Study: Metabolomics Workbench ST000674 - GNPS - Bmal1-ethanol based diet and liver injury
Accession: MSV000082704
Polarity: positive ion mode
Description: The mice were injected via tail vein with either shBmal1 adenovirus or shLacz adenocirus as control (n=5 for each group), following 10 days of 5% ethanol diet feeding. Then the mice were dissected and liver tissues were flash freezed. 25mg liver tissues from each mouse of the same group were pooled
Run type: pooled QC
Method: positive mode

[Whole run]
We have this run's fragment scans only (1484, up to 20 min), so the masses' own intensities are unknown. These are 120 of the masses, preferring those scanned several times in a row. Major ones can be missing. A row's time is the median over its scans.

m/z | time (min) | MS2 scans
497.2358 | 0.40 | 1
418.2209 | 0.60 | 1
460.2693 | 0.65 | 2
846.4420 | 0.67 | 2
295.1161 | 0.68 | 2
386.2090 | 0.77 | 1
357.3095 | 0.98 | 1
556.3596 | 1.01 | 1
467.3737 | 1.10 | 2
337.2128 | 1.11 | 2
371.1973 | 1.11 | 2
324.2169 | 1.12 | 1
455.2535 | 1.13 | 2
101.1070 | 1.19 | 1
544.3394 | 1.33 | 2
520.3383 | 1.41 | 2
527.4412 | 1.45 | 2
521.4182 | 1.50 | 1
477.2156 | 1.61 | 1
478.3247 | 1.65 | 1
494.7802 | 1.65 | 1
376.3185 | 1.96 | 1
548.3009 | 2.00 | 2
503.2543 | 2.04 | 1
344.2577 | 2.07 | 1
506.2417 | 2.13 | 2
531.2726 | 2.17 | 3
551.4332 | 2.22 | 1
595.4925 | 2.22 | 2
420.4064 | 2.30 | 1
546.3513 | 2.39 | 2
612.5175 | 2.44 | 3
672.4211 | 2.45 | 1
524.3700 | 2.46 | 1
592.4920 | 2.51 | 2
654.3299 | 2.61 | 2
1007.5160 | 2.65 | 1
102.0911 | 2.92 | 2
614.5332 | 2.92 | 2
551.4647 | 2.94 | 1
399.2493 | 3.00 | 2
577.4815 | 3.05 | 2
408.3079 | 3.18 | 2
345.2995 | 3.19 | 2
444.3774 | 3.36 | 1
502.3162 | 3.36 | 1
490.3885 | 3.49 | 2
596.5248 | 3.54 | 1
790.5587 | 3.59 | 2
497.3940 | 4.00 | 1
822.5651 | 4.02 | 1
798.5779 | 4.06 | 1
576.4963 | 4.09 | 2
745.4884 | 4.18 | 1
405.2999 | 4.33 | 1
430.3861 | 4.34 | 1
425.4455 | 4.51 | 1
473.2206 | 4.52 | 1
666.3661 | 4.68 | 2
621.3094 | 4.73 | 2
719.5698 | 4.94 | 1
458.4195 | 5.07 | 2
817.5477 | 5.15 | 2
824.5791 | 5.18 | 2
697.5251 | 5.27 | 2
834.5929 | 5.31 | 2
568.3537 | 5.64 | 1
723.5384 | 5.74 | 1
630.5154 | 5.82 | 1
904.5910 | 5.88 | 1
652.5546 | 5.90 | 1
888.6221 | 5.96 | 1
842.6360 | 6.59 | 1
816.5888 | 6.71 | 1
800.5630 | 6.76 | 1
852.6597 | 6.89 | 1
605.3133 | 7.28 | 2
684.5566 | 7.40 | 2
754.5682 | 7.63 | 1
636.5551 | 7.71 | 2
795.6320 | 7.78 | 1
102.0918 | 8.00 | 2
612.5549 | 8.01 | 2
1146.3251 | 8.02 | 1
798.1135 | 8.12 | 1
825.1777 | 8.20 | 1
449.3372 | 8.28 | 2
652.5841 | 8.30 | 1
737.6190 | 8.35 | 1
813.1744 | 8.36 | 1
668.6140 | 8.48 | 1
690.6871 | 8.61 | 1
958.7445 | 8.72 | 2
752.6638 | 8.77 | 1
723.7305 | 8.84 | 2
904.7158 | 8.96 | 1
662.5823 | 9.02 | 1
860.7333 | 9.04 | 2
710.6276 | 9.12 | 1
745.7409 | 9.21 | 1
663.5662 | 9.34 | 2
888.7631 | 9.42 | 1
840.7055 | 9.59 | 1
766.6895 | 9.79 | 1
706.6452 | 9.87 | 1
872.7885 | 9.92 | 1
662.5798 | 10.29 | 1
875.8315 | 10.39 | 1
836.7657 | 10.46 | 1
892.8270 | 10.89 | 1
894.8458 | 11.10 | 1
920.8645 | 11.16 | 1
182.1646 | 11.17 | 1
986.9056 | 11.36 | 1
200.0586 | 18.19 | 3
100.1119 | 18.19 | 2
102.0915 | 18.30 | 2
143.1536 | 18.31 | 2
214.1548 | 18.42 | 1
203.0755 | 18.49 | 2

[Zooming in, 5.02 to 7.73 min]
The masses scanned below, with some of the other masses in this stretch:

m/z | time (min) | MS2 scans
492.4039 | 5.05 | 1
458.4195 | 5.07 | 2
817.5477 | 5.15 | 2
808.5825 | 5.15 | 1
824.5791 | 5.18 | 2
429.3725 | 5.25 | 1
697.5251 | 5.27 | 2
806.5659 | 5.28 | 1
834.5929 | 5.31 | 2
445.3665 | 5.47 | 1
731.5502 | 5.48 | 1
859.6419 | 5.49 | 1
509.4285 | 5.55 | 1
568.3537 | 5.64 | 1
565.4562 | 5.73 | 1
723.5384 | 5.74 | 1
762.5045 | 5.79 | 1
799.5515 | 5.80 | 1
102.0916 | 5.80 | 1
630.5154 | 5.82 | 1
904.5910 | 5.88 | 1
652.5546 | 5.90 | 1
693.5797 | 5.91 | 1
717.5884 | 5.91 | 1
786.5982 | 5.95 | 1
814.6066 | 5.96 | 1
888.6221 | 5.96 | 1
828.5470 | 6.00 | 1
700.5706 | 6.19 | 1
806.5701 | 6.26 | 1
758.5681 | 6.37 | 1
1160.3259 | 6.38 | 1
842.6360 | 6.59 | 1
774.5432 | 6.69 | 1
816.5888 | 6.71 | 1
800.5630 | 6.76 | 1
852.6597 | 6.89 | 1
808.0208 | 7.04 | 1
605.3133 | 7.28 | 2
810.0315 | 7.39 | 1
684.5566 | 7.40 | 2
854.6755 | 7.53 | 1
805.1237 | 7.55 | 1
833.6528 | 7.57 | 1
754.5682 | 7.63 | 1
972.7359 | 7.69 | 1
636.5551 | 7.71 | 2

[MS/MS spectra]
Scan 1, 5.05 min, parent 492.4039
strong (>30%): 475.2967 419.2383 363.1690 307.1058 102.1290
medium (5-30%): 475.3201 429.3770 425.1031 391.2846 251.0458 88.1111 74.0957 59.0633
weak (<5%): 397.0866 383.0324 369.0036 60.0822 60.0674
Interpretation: Best ion formula, uncertain: C30H54NO4+. The call may need more than this one scan.

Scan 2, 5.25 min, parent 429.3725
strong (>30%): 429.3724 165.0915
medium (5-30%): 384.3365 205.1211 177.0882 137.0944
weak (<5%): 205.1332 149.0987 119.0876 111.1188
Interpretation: Ion C29H49O2+, likely [M+H]+ of C29H48O2; structure open. Confidence 0.82.
Peaks: m/z 165.0915 C10H13O2+; m/z 205.1211 C13H17O2+; m/z 429.3724 C29H49O2+ (precursor)
Possible structures for C29H48O2 [M+H]+ (probability): Cc1c(C)c2c(c(C)c1O)CCC(C)(C=CCC(C)CCCC(C)CCCC(C)C)O2, p=0.19; Cc1c(C)c2c(c(C)c1O)CCC(C)(CCCC(C)CCCC(C)CCC1CC1C)O2, p=0.05; C=C(C)C(CCC(C)CCCC(C)C)CCC1(C)CCc2c(C)c(O)c(C)c(C)c2O1, p=0.04; CCCCCCCCCCCCCC=CCC1(C)CCc2c(C)c(O)c(C)c(C)c2O1, p=0.03; not listed, p=0.69

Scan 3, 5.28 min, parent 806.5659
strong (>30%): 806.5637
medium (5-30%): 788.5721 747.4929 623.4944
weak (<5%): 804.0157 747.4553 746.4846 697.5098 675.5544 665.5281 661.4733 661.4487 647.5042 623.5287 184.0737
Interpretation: Best ion formula, uncertain: C46H81NO8P+. Confidence 0.79. Class: Glycerophospholipids.
Peaks: m/z 184.0737 C5H15NO4P+; m/z 661.4733 C43H66O3P+; m/z 665.5281 C40H74O5P+ (loss of C6H7NO3); m/z 746.4846 C43H71O8P+•; m/z 747.4929 C43H72O8P+ (loss of C3H9N); m/z 806.5637 C46H81NO8P+ (precursor)

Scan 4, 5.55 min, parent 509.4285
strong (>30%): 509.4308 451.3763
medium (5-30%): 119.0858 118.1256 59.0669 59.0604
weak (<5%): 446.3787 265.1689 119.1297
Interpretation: Fragments with one fitting formula: 119.0858 C9H11+, 59.0604 C2H7N2+.

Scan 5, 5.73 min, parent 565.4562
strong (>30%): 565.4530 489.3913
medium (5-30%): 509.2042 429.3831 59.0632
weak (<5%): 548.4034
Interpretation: Tentative formulas, best first: C33H61N2O5+ 0.15.

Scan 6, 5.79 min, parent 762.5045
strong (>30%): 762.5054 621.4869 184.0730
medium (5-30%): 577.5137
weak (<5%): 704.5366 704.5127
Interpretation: Best ion formula, uncertain: C43H73NO8P+. Confidence 0.83. Class: Glycerophospholipids.
Peaks: m/z 184.0730 C5H15NO4P+; m/z 621.4869 C41H65O4+ (loss of C2H8NO4P); m/z 762.5054 C43H73NO8P+ (precursor)

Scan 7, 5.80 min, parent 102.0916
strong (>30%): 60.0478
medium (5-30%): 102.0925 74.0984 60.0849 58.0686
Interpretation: Best ion formula, uncertain: C5H12NO+.

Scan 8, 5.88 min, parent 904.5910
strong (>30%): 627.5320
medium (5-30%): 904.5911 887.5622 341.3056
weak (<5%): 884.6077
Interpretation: Ion C47H87NO13P+, likely [M+NH4]+ of C47H83O13P; structure open. Confidence 0.99.
Peaks: m/z 341.3056 C21H41O3+; m/z 627.5320 C41H71O4+; m/z 887.5622 C47H84O13P+ (loss of NH3); m/z 904.5911 C47H87NO13P+ (precursor)

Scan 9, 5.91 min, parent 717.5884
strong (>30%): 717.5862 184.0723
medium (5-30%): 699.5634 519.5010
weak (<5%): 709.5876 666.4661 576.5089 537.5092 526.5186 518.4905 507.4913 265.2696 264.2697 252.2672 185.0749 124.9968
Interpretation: Lipid: SM 35:1;O2 (C40H81N2O6P, [M+H]+). Only the total of carbons and double bonds is known.
Peaks: m/z 184.0723 C5H15NO4P+; m/z 264.2697 C18H34N+; m/z 717.5862 C40H82N2O6P+ (precursor)

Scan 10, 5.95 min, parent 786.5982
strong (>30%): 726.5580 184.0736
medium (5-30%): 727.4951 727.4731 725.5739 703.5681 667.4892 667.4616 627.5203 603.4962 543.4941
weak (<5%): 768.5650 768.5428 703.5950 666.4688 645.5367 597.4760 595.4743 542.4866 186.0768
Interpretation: [M+H]+ of PC 36:2, C44H84NO8P (rule-based lipid annotation).
Peaks: m/z 184.0736 C5H15NO4P+; m/z 603.4962 C38H67O5+; m/z 645.5367 C41H74O3P+; m/z 726.5580 C42H79O7P+•

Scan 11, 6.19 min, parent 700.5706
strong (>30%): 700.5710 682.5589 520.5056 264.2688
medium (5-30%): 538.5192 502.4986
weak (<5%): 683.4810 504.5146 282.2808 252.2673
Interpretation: HexCer 18:1;O2/16:0, C40H77NO8, [M+H]+; hexosylceramide by its class-specific fragments.
Peaks: m/z 264.2688 C18H34N+; m/z 502.4986 C34H64NO+ (loss of C6H14O7); m/z 520.5056 C34H66NO2+ (loss of C6H12O6); m/z 538.5192 C34H68NO3+ (loss of C6H10O5); m/z 682.5589 C40H76NO7+ (loss of H2O); m/z 700.5710 C40H78NO8+ (precursor)

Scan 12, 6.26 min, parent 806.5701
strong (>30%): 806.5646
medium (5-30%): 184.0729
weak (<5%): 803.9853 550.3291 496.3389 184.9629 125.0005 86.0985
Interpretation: Fragments are those of a phosphatidylcholine. Mass fits PC 38:6, C46H80NO8P, as [M+H]+. Sum composition; the individual chains are not resolved.
Peaks: m/z 125.0005 C2H6O4P+; m/z 184.0729 C5H15NO4P+; m/z 496.3389 C24H51NO7P+; m/z 806.5646 C46H81NO8P+ (precursor)

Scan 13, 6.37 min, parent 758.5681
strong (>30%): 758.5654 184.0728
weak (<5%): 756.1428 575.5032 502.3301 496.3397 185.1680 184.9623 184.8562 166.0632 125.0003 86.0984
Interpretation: Fragments are those of a phosphatidylcholine. Mass fits PC 34:2, C42H80NO8P, as [M+H]+.
Peaks: m/z 125.0003 C2H6O4P+; m/z 184.0728 C5H15NO4P+; m/z 496.3397 C24H51NO7P+; m/z 758.5654 C42H81NO8P+ (precursor)

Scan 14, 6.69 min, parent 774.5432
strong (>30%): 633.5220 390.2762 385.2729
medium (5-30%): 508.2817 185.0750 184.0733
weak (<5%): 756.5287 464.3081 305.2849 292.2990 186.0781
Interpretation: The ion is C45H77NO7P+. Confidence 1.00.
Peaks: m/z 184.0733 C5H15NO4P+; m/z 390.2762 C20H41NO4P+; m/z 508.2817 C27H43NO6P+; m/z 756.5287 C45H75NO6P+ (loss of H2O)

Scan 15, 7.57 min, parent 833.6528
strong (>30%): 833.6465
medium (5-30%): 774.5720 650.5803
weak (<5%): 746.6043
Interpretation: Best ion formula, uncertain: C47H91N2NaO6P+. This scan alone may not settle the call.

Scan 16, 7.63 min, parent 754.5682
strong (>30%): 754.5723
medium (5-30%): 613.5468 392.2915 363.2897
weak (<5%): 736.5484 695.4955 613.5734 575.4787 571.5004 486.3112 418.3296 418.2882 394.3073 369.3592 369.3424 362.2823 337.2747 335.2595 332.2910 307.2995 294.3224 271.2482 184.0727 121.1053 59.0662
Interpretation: A weak lead: PE O-38:4, C43H80NO7P, [M+H]+. Confidence 0.57.
Peaks: m/z 307.2995 C21H39O+; m/z 337.2747 C21H37O3+; m/z 363.2897 C23H39O3+; m/z 392.2915 C20H43NO4P+; m/z 754.5723 C43H81NO7P+ (precursor)

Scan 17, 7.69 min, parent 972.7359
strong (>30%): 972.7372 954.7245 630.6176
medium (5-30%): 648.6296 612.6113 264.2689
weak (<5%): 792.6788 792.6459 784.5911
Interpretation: A weak lead: Hex2Cer 42:2;O2, C54H101NO13, [M+H]+. Confidence 0.58.
Peaks: m/z 264.2689 C18H34N+; m/z 630.6176 C42H80NO2+; m/z 648.6296 C42H82NO3+; m/z 954.7245 C54H100NO12+ (loss of H2O); m/z 972.7372 C54H102NO13+ (precursor)

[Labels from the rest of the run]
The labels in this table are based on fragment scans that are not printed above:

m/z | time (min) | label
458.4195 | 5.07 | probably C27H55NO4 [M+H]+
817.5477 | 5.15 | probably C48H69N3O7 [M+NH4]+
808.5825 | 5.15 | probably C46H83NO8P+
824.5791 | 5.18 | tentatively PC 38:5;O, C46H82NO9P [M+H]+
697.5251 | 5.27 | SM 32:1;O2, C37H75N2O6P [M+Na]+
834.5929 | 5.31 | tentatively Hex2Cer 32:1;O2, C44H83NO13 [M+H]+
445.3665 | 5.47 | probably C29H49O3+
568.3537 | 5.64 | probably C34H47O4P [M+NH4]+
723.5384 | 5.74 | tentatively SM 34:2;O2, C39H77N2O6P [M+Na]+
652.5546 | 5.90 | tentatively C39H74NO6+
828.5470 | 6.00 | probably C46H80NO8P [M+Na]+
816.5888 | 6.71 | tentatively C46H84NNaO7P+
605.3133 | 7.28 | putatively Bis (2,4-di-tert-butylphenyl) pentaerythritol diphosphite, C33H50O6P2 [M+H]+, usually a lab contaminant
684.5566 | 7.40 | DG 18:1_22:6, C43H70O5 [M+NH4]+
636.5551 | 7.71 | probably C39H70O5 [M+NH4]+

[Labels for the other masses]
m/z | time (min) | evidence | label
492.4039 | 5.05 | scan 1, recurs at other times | tentatively C30H54NO4+ (perhaps background, or a peak's tail)
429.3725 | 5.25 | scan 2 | probably C29H48O2 [M+H]+
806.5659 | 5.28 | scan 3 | tentatively C46H81NO8P+
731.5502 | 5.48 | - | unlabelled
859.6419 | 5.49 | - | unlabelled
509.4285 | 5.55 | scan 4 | unlabelled
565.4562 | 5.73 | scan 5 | unlabelled
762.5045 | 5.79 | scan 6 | tentatively C43H73NO8P+
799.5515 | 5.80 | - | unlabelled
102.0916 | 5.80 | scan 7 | tentatively C5H12NO+
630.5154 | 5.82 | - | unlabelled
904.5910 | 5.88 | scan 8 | probably C47H83O13P [M+NH4]+
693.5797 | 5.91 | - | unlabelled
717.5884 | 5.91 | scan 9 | SM 35:1;O2, C40H81N2O6P [M+H]+
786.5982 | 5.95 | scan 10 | PC 36:2, C44H84NO8P [M+H]+
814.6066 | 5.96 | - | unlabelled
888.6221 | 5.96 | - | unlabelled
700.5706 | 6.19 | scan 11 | HexCer 18:1;O2/16:0, C40H77NO8 [M+H]+
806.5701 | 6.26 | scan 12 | PC 38:6, C46H80NO8P [M+H]+
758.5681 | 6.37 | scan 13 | PC 34:2, C42H80NO8P [M+H]+
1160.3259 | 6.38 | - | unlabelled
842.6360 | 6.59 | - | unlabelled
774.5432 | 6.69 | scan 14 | C45H77NO7P+
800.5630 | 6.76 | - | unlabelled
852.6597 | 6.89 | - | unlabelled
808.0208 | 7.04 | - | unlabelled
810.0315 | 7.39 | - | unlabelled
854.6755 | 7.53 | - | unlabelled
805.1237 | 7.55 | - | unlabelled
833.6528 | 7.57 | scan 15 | tentatively C47H91N2NaO6P+
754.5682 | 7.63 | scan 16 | tentatively PE O-38:4, C43H80NO7P [M+H]+
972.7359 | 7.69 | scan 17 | tentatively Hex2Cer 42:2;O2, C54H101NO13 [M+H]+